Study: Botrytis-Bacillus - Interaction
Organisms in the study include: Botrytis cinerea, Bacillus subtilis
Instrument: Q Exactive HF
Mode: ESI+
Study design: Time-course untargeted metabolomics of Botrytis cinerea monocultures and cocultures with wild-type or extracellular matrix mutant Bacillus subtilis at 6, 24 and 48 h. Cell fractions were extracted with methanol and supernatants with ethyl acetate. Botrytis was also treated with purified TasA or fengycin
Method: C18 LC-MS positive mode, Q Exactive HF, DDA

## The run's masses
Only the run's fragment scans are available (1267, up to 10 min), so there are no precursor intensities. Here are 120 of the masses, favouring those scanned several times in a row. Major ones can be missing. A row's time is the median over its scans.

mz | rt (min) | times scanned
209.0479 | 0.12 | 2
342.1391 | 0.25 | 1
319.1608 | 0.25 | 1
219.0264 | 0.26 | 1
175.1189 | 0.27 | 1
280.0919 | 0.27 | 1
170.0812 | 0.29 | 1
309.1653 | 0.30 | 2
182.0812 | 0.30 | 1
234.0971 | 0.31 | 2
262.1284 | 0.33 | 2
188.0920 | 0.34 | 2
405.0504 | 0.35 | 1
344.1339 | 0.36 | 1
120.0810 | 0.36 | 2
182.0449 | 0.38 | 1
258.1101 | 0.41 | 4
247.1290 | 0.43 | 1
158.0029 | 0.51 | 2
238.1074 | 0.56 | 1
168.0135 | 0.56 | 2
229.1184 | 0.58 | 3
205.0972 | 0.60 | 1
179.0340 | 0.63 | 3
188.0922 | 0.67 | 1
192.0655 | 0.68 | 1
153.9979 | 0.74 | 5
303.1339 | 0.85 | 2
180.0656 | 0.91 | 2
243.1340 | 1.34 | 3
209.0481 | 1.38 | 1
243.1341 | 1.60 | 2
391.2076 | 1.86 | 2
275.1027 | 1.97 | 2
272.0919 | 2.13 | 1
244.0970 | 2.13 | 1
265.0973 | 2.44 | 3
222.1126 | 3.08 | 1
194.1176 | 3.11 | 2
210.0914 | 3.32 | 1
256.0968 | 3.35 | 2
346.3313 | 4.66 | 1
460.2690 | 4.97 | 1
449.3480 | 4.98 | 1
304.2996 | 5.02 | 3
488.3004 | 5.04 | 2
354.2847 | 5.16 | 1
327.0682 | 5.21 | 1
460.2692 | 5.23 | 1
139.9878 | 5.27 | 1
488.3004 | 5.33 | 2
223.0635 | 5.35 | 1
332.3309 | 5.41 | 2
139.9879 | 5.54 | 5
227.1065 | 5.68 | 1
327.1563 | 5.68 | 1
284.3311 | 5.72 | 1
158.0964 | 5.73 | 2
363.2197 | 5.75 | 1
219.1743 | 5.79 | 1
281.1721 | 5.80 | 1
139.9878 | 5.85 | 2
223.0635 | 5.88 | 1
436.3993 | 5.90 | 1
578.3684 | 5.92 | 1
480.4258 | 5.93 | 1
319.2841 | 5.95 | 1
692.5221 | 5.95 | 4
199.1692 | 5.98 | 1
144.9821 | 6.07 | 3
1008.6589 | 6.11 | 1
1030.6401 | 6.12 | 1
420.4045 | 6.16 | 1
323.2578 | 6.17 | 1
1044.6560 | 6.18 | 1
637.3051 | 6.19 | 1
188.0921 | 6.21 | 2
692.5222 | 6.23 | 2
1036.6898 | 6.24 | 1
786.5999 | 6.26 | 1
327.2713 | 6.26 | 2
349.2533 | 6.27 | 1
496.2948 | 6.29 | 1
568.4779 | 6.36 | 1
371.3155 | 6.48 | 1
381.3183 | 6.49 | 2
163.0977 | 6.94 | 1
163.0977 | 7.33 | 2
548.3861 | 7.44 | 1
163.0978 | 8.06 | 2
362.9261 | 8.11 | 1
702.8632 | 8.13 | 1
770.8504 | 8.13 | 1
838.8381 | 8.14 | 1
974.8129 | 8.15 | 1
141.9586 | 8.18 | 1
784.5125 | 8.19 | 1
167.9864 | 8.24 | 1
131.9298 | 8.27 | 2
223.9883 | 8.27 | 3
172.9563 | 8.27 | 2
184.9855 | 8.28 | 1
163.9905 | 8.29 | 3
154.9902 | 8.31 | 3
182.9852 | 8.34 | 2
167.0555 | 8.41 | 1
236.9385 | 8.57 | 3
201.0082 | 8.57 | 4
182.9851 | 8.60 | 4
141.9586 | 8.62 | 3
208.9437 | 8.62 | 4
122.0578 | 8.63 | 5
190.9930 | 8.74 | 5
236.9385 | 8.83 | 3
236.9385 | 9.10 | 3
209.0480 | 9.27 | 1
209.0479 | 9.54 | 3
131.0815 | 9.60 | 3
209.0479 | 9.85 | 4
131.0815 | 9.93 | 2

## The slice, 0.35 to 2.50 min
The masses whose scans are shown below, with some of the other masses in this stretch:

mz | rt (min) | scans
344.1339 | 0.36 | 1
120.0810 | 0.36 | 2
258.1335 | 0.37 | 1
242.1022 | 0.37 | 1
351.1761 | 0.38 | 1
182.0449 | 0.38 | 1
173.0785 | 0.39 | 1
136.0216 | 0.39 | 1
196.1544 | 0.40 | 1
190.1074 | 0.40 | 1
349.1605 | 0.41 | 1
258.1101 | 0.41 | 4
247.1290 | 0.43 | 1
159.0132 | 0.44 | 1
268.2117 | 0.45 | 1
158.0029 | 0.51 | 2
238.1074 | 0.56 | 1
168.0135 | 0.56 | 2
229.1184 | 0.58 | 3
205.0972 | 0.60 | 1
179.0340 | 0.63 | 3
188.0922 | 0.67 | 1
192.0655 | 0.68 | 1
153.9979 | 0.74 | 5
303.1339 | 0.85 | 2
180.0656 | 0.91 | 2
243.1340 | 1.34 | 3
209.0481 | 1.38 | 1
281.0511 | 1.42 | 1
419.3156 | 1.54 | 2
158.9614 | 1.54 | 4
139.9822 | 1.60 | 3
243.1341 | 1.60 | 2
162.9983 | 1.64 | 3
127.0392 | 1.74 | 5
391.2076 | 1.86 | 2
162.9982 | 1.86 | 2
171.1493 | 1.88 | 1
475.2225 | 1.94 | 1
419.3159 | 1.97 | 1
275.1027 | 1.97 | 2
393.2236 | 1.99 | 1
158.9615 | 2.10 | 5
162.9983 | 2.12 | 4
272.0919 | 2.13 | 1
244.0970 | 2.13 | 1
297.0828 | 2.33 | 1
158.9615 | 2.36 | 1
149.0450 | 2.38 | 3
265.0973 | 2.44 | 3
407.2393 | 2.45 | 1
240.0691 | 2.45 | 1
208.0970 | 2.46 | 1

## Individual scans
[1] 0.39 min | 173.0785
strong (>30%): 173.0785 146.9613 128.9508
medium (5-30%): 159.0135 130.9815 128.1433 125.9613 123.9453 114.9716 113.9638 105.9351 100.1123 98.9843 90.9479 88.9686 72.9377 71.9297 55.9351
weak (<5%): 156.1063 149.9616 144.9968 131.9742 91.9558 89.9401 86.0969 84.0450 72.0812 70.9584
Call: No annotation.

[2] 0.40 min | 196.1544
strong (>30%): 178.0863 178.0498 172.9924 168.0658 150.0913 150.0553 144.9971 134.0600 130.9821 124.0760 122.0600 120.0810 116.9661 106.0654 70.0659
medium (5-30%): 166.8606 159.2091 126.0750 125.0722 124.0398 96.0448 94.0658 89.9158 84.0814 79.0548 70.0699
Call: No confident match or formula.

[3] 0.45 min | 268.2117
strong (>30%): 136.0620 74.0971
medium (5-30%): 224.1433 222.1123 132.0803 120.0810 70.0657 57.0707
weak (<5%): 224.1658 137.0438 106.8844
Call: Low-mass fragments fit 70.0657 C4H8N+.

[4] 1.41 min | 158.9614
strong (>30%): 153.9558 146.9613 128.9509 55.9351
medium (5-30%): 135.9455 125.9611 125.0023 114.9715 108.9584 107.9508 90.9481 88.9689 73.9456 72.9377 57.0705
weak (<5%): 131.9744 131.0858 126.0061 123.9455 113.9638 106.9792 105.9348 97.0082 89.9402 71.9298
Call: Likely salt cluster ion. Confidence 0.80.

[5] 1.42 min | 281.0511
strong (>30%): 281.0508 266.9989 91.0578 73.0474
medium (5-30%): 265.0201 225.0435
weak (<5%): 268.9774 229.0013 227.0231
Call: Likely siloxane background ion. Confidence 0.95.

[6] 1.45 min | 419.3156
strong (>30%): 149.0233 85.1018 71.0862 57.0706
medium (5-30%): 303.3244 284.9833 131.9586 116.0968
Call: Ion C26H43O4+, likely [M+H]+ of C26H42O4; structure open. Confidence 0.97. Class: Benzene and substituted derivatives.
Assigned peaks:
- 57.0706 C4H9+
- 71.0862 C5H11+
- 85.1018 C6H13+
- 149.0233 C8H5O3+

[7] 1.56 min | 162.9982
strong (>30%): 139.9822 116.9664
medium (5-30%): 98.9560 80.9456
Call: Likely inorganic or metal-containing ion. Confidence 0.80.

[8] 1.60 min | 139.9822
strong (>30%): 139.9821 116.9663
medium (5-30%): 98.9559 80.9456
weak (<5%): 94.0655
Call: Likely inorganic or metal-containing ion. Confidence 0.80.

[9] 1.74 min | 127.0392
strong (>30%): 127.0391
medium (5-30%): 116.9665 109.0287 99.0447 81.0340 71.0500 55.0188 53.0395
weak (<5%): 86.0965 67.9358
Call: Mass differences fit H2O to 109.0287, CO to 99.0447, CH2O2 to 81.0340, C2H2O3 to 53.0395. Low-mass fragments fit 109.0287 C6H5O2+, 99.0447 C5H7O2+, 81.0340 C5H5O+.

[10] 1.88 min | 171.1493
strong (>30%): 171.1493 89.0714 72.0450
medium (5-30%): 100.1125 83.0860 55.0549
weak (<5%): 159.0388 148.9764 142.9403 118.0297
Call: Ion C9H19N2O+, likely [M+H]+ of C9H18N2O; structure open. Confidence 0.90.
Structure candidates for C9H18N2O [M+H]+, most likely first:
- 3-Cyclohexyl-1,1-dimethylurea, CN(C)C(=O)NC1CCCCC1 0.28
- other 0.72
Assigned peaks:
- 55.0549 C4H7+
- 72.0450 C3H6NO+ (C6H13N lost)
- 83.0860 C6H11+ (C3H8N2O lost)
- 89.0714 C3H9N2O+ (C6H10 lost)
- 100.1125 C6H14N+ (C3H5NO lost)
- 171.1493 C9H19N2O+ precursor

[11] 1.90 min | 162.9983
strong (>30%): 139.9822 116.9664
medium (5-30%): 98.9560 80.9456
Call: Likely inorganic or metal-containing ion. Confidence 0.80.

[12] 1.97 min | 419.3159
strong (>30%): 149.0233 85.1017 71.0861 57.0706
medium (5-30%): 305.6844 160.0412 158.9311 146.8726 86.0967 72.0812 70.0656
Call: Ion C26H43O4+, likely [M+H]+ of C26H42O4; structure open. Confidence 0.97. Class: Benzene and substituted derivatives.
Assigned peaks:
- 57.0706 C4H9+
- 71.0861 C5H11+
- 85.1017 C6H13+
- 149.0233 C8H5O3+

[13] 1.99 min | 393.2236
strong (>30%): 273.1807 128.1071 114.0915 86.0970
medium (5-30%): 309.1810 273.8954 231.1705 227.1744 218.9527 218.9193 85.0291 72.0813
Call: Ion C17H33N2O8+, likely [M+H]+ of C17H32N2O8; structure open. Confidence 0.85. Class: Carboxylic acids and derivatives.
Assigned peaks:
- 72.0813 C4H10N+
- 85.0291 C4H5O2+
- 86.0970 C5H12N+
- 114.0915 C6H12NO+
- 128.1071 C7H14NO+
- 231.1705 C11H23N2O3+
- 273.1807 C13H25N2O4+
- 309.1810 C16H25N2O4+

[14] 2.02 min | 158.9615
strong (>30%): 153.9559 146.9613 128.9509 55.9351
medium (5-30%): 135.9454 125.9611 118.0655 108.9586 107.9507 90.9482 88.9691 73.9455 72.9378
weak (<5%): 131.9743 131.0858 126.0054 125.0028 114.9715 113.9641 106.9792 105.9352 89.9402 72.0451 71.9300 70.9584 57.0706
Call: Likely salt cluster ion. Confidence 0.80.

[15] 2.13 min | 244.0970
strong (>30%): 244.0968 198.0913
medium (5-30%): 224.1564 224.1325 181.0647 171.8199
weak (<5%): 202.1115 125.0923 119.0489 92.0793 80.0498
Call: Ion C14H14NO3+, likely [M+H]+ of C14H13NO3; structure open. Confidence 0.83.
Assigned peaks:
- 119.0489 C8H7O+
- 181.0647 C13H9O+ (CH5NO2 lost)
- 198.0913 C13H12NO+ (CH2O2 lost)
- 244.0968 C14H14NO3+ precursor

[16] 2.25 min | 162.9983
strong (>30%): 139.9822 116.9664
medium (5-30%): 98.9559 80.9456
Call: Likely inorganic or metal-containing ion. Confidence 0.80.

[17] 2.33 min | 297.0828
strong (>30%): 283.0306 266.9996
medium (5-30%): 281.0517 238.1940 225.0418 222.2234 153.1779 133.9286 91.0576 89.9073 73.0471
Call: Reads as iron adduct ion (FeC10H25O4S+). Confidence 0.68.

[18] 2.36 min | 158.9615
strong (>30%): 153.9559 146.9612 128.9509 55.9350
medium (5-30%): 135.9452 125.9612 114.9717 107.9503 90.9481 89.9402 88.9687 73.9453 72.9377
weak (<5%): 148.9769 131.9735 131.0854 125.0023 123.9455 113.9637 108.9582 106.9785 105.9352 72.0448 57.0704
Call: Likely salt cluster ion. Confidence 0.80.

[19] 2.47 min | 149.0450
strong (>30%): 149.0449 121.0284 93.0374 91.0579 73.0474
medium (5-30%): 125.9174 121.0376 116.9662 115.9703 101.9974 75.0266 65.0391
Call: Not annotated.

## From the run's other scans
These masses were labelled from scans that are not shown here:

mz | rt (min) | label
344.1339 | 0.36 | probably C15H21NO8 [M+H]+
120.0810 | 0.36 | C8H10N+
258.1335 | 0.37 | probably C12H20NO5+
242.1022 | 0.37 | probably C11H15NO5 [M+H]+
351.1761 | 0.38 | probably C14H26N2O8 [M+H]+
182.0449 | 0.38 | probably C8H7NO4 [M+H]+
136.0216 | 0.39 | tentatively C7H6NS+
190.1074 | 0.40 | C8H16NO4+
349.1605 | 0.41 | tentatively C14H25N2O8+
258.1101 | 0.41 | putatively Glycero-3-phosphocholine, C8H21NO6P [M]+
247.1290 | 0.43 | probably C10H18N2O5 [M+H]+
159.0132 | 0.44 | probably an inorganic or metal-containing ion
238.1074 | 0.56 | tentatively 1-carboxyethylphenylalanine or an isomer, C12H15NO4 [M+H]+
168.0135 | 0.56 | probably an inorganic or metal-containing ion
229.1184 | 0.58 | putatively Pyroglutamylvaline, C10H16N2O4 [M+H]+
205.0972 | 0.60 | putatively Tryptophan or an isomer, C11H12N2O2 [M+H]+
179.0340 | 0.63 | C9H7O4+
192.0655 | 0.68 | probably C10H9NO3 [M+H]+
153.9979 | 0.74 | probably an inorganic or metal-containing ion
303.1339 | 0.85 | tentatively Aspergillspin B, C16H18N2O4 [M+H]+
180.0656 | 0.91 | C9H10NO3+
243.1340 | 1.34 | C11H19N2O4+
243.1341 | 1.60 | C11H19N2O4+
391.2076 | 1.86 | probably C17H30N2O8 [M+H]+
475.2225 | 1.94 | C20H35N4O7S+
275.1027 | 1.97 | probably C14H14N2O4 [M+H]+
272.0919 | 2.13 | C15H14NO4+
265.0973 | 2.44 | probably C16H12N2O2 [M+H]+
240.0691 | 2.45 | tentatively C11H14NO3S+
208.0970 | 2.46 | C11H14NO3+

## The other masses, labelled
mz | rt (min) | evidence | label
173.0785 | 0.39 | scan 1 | no label
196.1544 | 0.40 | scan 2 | no label
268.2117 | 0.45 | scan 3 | no label
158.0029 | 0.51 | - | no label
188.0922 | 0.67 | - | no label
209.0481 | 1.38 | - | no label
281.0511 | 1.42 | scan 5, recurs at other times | probably a siloxane background ion (perhaps background, or a peak's tail)
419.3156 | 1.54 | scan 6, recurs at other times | probably C26H42O4 [M+H]+ (perhaps background, or a peak's tail)
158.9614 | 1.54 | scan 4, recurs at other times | probably a salt cluster ion (perhaps background, or a peak's tail)
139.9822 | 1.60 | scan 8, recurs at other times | probably an inorganic or metal-containing ion (perhaps background, or a peak's tail)
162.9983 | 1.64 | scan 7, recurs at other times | probably an inorganic or metal-containing ion (perhaps background, or a peak's tail)
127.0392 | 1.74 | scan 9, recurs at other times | no label (perhaps background, or a peak's tail)
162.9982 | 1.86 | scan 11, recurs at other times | probably an inorganic or metal-containing ion (perhaps background, or a peak's tail)
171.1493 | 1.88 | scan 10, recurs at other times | probably C9H18N2O [M+H]+ (perhaps background, or a peak's tail)
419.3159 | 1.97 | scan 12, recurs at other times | probably C26H42O4 [M+H]+ (perhaps background, or a peak's tail)
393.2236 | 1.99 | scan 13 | probably C17H32N2O8 [M+H]+
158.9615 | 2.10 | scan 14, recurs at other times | probably a salt cluster ion (perhaps background, or a peak's tail)
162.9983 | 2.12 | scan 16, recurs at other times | probably an inorganic or metal-containing ion (perhaps background, or a peak's tail)
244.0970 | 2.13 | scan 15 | probably C14H13NO3 [M+H]+
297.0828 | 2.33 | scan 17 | probably an iron adduct ion
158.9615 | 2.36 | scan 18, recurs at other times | probably a salt cluster ion (perhaps background, or a peak's tail)
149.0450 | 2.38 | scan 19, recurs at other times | no label (perhaps background, or a peak's tail)
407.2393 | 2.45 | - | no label